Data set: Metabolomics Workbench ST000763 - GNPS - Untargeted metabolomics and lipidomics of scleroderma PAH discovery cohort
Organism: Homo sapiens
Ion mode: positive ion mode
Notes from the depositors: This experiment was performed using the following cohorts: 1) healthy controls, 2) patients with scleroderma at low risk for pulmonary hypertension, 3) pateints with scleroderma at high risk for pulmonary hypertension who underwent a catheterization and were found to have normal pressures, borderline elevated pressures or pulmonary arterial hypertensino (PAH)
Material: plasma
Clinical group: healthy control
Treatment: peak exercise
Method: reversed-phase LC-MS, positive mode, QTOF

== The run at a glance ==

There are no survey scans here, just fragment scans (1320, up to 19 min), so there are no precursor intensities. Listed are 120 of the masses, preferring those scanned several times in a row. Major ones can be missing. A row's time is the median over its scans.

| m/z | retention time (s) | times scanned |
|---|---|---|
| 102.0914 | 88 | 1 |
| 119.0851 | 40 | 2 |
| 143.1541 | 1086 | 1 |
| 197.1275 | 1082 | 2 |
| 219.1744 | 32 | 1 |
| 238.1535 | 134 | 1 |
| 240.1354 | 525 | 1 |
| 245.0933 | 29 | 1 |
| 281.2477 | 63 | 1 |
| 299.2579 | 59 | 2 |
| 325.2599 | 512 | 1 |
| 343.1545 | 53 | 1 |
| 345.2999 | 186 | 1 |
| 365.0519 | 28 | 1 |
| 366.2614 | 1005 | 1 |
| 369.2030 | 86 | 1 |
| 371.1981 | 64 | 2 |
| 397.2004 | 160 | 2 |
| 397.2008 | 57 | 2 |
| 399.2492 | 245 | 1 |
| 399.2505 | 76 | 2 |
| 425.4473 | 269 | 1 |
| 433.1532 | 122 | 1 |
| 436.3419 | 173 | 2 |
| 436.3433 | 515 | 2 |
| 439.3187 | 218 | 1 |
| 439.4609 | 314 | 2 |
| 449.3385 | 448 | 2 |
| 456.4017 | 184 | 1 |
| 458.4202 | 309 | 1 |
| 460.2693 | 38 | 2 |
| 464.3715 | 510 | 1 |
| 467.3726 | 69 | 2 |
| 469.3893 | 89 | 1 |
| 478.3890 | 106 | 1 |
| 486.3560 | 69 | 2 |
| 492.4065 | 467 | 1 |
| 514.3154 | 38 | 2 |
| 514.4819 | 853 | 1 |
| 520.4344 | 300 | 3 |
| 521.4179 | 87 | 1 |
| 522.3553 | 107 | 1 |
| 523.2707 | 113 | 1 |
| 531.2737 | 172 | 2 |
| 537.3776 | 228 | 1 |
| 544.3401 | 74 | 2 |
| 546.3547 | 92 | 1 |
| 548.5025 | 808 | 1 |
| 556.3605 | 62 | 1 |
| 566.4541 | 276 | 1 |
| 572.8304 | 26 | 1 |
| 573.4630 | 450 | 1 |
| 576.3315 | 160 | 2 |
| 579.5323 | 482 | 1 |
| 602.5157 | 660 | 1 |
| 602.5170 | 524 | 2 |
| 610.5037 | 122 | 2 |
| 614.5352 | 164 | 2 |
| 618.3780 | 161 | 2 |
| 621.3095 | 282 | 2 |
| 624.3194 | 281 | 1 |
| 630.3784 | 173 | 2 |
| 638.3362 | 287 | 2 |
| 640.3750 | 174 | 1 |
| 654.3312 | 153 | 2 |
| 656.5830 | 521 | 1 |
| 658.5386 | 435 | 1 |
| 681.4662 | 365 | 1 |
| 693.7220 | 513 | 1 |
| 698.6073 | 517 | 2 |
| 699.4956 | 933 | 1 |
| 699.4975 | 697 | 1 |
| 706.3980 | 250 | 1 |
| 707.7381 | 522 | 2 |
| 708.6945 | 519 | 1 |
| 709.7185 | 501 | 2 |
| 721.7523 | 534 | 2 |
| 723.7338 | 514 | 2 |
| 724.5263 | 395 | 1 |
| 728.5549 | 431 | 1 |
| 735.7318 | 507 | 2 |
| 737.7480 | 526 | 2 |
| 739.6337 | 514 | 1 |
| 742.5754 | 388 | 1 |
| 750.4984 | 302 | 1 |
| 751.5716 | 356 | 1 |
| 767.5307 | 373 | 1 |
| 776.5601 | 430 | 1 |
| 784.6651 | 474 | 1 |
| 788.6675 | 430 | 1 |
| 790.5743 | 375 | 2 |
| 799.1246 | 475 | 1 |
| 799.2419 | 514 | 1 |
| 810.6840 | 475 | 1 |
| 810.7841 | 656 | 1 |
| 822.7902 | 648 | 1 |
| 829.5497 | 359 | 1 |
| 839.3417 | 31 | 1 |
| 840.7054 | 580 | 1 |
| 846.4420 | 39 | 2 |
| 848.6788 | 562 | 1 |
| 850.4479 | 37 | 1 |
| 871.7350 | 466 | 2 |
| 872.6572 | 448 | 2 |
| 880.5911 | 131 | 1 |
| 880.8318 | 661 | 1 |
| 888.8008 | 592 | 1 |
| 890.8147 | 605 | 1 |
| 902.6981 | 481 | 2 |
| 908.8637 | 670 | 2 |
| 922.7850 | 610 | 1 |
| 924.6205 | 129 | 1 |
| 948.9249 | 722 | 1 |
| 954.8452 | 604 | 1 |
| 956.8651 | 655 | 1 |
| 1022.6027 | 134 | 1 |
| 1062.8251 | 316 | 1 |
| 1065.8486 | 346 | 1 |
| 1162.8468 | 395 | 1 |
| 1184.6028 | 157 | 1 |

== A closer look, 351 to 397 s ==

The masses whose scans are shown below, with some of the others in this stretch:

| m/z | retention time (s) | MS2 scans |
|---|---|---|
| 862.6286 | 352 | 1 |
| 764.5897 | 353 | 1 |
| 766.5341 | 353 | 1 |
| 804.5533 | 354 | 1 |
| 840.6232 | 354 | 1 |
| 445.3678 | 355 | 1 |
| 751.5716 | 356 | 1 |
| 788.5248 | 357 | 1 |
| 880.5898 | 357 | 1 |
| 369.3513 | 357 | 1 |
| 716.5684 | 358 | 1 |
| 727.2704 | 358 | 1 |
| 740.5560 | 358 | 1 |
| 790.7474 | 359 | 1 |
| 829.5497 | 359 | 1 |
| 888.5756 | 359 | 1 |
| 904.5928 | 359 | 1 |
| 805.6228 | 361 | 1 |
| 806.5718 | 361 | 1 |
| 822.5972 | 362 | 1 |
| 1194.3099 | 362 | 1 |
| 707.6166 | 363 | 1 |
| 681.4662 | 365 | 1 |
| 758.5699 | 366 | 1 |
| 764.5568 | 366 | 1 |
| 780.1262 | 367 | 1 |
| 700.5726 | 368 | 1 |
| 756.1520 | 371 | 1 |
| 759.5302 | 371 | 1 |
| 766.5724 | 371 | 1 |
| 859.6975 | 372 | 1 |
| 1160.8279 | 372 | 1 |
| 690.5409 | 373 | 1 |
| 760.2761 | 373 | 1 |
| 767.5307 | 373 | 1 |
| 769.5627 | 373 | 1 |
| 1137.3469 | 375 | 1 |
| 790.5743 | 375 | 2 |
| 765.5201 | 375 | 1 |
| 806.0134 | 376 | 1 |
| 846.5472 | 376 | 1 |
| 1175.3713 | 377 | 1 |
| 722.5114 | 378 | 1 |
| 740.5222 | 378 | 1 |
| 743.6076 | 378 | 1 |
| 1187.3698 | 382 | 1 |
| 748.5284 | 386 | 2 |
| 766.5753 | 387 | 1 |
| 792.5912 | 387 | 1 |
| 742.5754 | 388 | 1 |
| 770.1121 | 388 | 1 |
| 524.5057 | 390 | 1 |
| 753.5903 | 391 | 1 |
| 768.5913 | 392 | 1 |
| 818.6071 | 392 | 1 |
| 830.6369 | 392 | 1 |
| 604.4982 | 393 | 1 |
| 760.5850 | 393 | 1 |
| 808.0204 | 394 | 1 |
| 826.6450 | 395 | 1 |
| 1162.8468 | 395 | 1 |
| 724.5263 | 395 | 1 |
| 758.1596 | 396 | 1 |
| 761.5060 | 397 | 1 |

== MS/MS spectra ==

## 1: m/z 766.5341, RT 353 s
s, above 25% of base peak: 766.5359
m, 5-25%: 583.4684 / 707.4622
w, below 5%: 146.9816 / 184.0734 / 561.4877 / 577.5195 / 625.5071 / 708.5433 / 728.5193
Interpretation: The ion is C41H78NNaO8P+.
Annotated peaks: 146.9816 C2H5NaO4P+; 707.4622 C38H69NaO8P+ loss of C3H9N; 728.5193 C38H76NNaO8P+ loss of C3H2; 766.5359 C41H78NNaO8P+ precursor

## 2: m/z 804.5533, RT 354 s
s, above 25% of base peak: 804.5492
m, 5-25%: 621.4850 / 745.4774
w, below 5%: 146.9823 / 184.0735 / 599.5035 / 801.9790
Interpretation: C44H80NNaO8P+; most likely C44H80NO8P as [M+Na]+. No structure assigned.
Annotated peaks: 146.9823 C2H5NaO4P+; 745.4774 C41H71NaO8P+ loss of C3H9N; 804.5492 C44H80NNaO8P+ precursor

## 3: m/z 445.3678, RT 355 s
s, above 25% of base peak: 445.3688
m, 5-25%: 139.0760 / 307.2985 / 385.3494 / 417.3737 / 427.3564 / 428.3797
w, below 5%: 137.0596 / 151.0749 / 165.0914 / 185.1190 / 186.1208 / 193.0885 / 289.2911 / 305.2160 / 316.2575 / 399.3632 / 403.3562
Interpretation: The ion is C29H49O3+. This scan alone may not settle the call.
Structure candidates for C29H48O3 [M+H]+, most likely first: CC(=O)Oc1cc(C)c2c(c1)CCC(C)(CCCC(C)CCCC(C)CCCC(C)C)O2 0.09; CC(=CCC1=C(C)C(=O)C2(C)OC2(C)C1=O)CCCC(C)CCCC(C)CCCC(C)C 0.04; other 0.87
Annotated peaks: 137.0596 C8H9O2+; 139.0760 C8H11O2+; 151.0749 C9H11O2+; 165.0914 C10H13O2+; 289.2911 C21H37+ loss of C8H12O3; 307.2985 C21H39O+ loss of C8H10O2; 385.3494 C27H45O+ loss of C2H4O2; 399.3632 C28H47O+ loss of CH2O2; 403.3562 C27H47O2+ loss of C2H2O; 417.3737 C28H49O2+ loss of CO; 427.3564 C29H47O2+ loss of H2O; 445.3688 C29H49O3+ precursor

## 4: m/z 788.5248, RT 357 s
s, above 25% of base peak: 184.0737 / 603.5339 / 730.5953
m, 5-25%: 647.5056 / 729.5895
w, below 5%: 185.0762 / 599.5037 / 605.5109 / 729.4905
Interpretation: Tentative composition C45H75NO8P+. This scan alone may not settle the call.

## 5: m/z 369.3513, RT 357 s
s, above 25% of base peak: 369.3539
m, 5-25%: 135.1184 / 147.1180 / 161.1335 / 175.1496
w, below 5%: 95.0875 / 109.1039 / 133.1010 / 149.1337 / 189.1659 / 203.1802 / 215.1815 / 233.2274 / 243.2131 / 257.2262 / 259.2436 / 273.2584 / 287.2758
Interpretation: C27H45+; most likely C27H48O2 as [M+H-2H2O]+. No structure assigned. This scan alone may not settle the call.
Structure candidates for C27H48O2 [M+H-2H2O]+, most likely first: 5-beta-cholestan-3-beta,6-beta-diol, CC(C)CCCC(C)C1CCC2C3CC(O)C4CC(O)CCC4(C)C3CCC12C 0.11; CC(C)CCCC(C)C1CCC2C3CCC4CC(O)CC(O)C4(C)C3CCC12C 0.05; 5beta-cholestane-3alpha,7alpha-diol, CC(C)CCCC(C)C1CCC2C3C(O)CC4CC(O)CCC4(C)C3CCC12C 0.05; 5alpha-Hydroxycholesterol, CC(C)CCCC(C)C1CCC2C3CCC4(O)CC(O)CCC4(C)C3CCC12C 0.04; other 0.75
Annotated peaks: 133.1010 C10H13+; 147.1180 C11H15+; 149.1337 C11H17+; 161.1335 C12H17+; 203.1802 C15H23+ loss of C12H22; 233.2274 C17H29+ loss of C10H16; 257.2262 C19H29+ loss of C8H16; 259.2436 C19H31+ loss of C8H14; 273.2584 C20H33+ loss of C7H12; 369.3539 C27H45+ precursor

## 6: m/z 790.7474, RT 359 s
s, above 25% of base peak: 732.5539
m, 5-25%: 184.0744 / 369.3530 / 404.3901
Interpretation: Tentative composition C54H96NO2+. Some main peaks are unassigned, so the spectrum may be mixed.

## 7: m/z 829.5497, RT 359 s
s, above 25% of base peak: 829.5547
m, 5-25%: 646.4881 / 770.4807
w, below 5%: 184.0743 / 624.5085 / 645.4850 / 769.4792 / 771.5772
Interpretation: Tentative composition C46H80NNaO8P+. What was isolated is the M+1 isotope of that ion.

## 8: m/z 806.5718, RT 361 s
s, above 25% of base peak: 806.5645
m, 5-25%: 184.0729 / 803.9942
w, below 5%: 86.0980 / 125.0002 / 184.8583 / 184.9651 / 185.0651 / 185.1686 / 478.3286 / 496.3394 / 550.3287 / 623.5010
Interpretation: PC 38:6, C46H80NO8P, [M+H]+; phosphatidylcholine by its class-specific fragments. Sum composition; the individual chains are not resolved.
Annotated peaks: 125.0002 C2H6O4P+; 184.0729 C5H15NO4P+; 496.3394 C24H51NO7P+; 806.5645 C46H81NO8P+ precursor

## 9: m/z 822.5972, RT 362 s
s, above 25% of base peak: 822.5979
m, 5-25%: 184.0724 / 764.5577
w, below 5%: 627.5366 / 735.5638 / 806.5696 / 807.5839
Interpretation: Precursor ion composition C47H85NO8P+; no structure assigned.
Annotated peaks: 764.5577 C44H79NO7P+ loss of C3H6O; 806.5696 C46H81NO8P+ loss of CH4; 822.5979 C47H85NO8P+ precursor

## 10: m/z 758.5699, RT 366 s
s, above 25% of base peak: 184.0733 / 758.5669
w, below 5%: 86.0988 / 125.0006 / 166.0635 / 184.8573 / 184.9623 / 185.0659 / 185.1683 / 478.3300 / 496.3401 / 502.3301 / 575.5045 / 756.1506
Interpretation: PC 34:2, C42H80NO8P, [M+H]+; phosphatidylcholine by its class-specific fragments.
Annotated peaks: 125.0006 C2H6O4P+; 184.0733 C5H15NO4P+; 496.3401 C24H51NO7P+; 758.5669 C42H81NO8P+ precursor

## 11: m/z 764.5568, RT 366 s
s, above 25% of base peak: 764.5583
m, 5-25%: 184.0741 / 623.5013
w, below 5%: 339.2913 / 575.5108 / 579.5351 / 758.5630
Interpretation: [M+H]+ of PC O-36:6, C44H78NO7P (rule-based lipid annotation).
Annotated peaks: 184.0741 C5H15NO4P+; 579.5351 C37H71O4+ loss of C7H8NO3P; 764.5583 C44H79NO7P+ precursor

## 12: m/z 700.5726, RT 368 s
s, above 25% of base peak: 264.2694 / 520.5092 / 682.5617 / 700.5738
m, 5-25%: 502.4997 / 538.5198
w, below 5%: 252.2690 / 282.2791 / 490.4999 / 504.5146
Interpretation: Lipid: HexCer 18:1;O2/16:0 (C40H77NO8, [M+H]+). Double-bond positions are not determined.
Annotated peaks: 264.2694 C18H34N+; 282.2791 C18H36NO+; 502.4997 C34H64NO+ loss of C6H14O7; 520.5092 C34H66NO2+ loss of C6H12O6; 538.5198 C34H68NO3+ loss of C6H10O5; 682.5617 C40H76NO7+ loss of H2O; 700.5738 C40H78NO8+ precursor

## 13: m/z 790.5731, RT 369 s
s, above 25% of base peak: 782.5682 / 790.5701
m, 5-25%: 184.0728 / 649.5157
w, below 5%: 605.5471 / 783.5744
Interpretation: Lipid: PC O-38:7 (C46H80NO7P, [M+H]+).
Annotated peaks: 184.0728 C5H15NO4P+; 790.5701 C46H81NO7P+ precursor

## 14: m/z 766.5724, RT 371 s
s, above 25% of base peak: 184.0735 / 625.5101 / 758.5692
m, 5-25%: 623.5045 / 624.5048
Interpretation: Tentative composition C44H81NO7P+. This scan alone may not settle the call.
Annotated peaks: 184.0735 C5H15NO4P+

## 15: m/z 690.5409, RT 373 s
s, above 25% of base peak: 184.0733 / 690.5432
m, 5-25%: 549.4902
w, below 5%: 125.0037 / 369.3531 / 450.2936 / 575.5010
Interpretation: [M+H]+ of PC O-30:1, C38H76NO7P (rule-based lipid annotation).
Annotated peaks: 184.0733 C5H15NO4P+; 369.3531 C27H45+; 549.4902 C35H65O4+; 690.5432 C38H77NO7P+ precursor

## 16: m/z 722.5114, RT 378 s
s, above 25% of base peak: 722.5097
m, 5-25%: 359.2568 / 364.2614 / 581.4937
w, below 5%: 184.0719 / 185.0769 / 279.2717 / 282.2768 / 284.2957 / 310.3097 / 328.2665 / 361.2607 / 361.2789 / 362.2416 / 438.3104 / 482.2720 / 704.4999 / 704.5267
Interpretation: The ion is C41H73NO7P+.
Annotated peaks: 284.2957 C18H38NO+; 310.3097 C20H40NO+; 359.2568 C23H35O3+; 361.2789 C26H35N+•; 364.2614 C18H39NO4P+; 581.4937 C39H65O3+ loss of C2H8NO4P; 704.4999 C41H71NO6P+ loss of H2O; 722.5097 C41H73NO7P+ precursor

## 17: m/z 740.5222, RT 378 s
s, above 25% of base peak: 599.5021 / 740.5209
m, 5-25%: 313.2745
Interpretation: phosphatidylethanolamine; PE 36:4; C41H74NO8P; [M+H]+. Sum composition; the individual chains are not resolved.
Annotated peaks: 313.2745 C19H37O3+; 599.5021 C39H67O4+ loss of C2H8NO4P; 740.5209 C41H75NO8P+ precursor

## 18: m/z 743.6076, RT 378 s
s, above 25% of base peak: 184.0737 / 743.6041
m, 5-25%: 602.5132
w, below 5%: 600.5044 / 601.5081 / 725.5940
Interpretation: Fragments are those of a sphingomyelin. Mass fits SM 37:2;O2, C42H83N2O6P, as [M+H]+.
Annotated peaks: 184.0737 C5H15NO4P+; 601.5081 C34H70N2O4P+ loss of C8H14O2; 725.5940 C42H82N2O5P+ loss of H2O; 743.6041 C42H84N2O6P+ precursor

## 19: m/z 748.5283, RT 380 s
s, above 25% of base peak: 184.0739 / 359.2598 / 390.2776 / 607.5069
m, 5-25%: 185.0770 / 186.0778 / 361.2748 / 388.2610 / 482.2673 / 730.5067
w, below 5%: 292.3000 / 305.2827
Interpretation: The ion is C43H75NO7P+. Class: Glycerophospholipids.
Annotated peaks: 184.0739 C5H15NO4P+; 359.2598 C23H35O3+; 361.2748 C23H37O3+; 388.2610 C20H39NO4P+; 482.2673 C25H41NO6P+

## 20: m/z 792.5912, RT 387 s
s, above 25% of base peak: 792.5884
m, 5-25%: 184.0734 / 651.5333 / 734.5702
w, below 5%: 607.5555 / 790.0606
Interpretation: Level 3: PC O-38:6 | C46H82NO7P | [M+H]+.
Annotated peaks: 184.0734 C5H15NO4P+; 792.5884 C46H83NO7P+ precursor

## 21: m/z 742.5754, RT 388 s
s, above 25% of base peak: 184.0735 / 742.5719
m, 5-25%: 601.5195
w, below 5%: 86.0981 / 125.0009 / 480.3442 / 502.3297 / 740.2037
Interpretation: Lipid: PC O-34:3 (C42H80NO7P, [M+H]+).
Annotated peaks: 125.0009 C2H6O4P+; 184.0735 C5H15NO4P+; 480.3442 C24H51NO6P+; 502.3297 C26H49NO6P+; 601.5195 C39H69O4+; 742.5719 C42H81NO7P+ precursor

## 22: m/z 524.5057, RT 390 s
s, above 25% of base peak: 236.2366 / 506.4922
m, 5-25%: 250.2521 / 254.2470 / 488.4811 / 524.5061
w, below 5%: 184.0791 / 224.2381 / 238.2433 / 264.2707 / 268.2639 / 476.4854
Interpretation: Probably Cer 33:1;O2, C33H65NO3, as [M+H]+.
Annotated peaks: 236.2366 C16H30N+; 250.2521 C17H32N+; 254.2470 C16H32NO+; 488.4811 C33H62NO+ loss of 2 H2O; 506.4922 C33H64NO2+ loss of H2O; 524.5061 C33H66NO3+ precursor

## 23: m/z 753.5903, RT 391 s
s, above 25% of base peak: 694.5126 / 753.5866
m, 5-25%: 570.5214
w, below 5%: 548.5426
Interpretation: Probably SM 36:1;O2, C41H83N2O6P, as [M+Na]+. This ion alone may not settle the call.
Annotated peaks: 570.5214 C36H69NNaO2+ loss of C5H14NO4P; 694.5126 C38H74NNaO6P+ loss of C3H9N; 753.5866 C41H83N2NaO6P+ precursor

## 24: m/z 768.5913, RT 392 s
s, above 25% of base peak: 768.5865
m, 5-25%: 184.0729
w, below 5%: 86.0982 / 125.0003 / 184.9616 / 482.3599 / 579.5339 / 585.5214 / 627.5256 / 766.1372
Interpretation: [M+H]+ of PC O-36:4, C44H82NO7P (rule-based lipid annotation).
Annotated peaks: 125.0003 C2H6O4P+; 184.0729 C5H15NO4P+; 482.3599 C24H53NO6P+; 768.5865 C44H83NO7P+ precursor

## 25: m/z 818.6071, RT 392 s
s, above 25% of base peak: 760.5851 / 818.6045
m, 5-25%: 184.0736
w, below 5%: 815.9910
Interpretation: Tentative composition C48H85NO7P+. This scan alone may not settle the call.

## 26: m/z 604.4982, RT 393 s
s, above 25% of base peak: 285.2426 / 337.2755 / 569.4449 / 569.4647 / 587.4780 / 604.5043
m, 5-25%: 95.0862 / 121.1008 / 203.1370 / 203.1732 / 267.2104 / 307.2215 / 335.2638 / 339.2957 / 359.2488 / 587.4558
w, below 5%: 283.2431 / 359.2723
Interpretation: Neutral losses: H2O + NH3 to 569.4647. Small ions: 121.1008 C9H13+, 95.0862 C7H11+.

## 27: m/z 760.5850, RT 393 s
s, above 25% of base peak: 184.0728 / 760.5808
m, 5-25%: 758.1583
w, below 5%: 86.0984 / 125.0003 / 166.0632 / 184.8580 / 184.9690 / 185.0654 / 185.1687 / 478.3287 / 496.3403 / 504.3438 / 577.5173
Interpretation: Lipid: PC 34:1 (C42H82NO8P, [M+H]+). Only the total of carbons and double bonds is known.
Annotated peaks: 125.0003 C2H6O4P+; 184.0728 C5H15NO4P+; 496.3403 C24H51NO7P+; 760.5808 C42H83NO8P+ precursor

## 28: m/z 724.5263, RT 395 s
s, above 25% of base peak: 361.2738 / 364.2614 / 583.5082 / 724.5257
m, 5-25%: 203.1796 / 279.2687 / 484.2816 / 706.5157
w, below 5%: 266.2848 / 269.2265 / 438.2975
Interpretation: Tentatively the lipid PE O-36:5 (C41H74NO7P, [M+H]+).
Annotated peaks: 203.1796 C15H23+; 266.2848 C18H36N+; 269.2265 C20H29+; 279.2687 C19H35O+; 361.2738 C23H37O3+; 364.2614 C18H39NO4P+; 484.2816 C25H43NO6P+; 583.5082 C39H67O3+ loss of C2H8NO4P; 706.5157 C41H73NO6P+ loss of H2O; 724.5257 C41H75NO7P+ precursor

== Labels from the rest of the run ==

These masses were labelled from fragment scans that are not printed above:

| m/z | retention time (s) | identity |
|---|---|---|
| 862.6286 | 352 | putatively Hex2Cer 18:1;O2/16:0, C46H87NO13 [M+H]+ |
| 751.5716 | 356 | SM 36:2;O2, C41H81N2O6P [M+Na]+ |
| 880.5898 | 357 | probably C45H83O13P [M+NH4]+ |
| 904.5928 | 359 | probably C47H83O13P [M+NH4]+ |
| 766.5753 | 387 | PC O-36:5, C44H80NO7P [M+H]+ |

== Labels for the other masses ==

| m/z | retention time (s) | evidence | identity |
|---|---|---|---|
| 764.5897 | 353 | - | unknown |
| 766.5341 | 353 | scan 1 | C41H78NNaO8P+ |
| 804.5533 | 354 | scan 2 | probably C44H80NO8P [M+Na]+ |
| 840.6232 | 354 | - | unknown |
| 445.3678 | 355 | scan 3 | probably C29H49O3+ |
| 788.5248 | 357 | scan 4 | tentatively C45H75NO8P+ |
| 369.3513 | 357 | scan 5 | probably C27H48O2 [M+H-2H2O]+ |
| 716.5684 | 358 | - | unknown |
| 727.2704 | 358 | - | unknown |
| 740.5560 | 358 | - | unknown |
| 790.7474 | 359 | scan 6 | tentatively C54H96NO2+ (the spectrum may be mixed) |
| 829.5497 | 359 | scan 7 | perhaps an isotope peak of C46H80NNaO8P+ |
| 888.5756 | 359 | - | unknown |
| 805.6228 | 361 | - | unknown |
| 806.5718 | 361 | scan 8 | PC 38:6, C46H80NO8P [M+H]+ |
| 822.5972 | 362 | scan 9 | C47H85NO8P+ |
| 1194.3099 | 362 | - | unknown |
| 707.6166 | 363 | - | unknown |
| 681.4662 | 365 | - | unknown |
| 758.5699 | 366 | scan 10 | PC 34:2, C42H80NO8P [M+H]+ |
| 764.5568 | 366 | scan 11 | PC O-36:6, C44H78NO7P [M+H]+ |
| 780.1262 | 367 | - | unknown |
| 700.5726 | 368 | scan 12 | HexCer 18:1;O2/16:0, C40H77NO8 [M+H]+ |
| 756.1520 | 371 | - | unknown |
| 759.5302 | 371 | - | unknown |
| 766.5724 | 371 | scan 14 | tentatively C44H81NO7P+ |
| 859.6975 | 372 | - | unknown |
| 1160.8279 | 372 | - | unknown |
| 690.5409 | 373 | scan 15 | PC O-30:1, C38H76NO7P [M+H]+ |
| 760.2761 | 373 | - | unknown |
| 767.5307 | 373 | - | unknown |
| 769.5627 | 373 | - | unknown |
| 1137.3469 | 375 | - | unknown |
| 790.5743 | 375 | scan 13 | PC O-38:7, C46H80NO7P [M+H]+ |
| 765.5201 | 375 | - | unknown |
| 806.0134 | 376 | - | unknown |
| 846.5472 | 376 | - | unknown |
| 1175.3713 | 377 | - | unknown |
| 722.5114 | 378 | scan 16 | C41H73NO7P+ |
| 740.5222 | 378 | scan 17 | PE 36:4, C41H74NO8P [M+H]+ |
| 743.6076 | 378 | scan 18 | SM 37:2;O2, C42H83N2O6P [M+H]+ |
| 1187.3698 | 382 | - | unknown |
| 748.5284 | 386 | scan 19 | C43H75NO7P+ |
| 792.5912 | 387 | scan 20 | PC O-38:6, C46H82NO7P [M+H]+ |
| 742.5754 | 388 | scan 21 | PC O-34:3, C42H80NO7P [M+H]+ |
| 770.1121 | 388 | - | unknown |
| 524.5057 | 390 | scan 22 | likely Cer 33:1;O2, C33H65NO3 [M+H]+ |
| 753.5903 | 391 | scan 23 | likely SM 36:1;O2, C41H83N2O6P [M+Na]+ |
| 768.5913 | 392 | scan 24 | PC O-36:4, C44H82NO7P [M+H]+ |
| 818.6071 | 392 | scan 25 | tentatively C48H85NO7P+ |
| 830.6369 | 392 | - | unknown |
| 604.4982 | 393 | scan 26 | unknown |
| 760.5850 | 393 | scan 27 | PC 34:1, C42H82NO8P [M+H]+ |
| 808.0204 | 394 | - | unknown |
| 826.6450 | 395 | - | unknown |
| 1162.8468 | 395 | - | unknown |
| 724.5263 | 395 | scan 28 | tentatively PE O-36:5, C41H74NO7P [M+H]+ |
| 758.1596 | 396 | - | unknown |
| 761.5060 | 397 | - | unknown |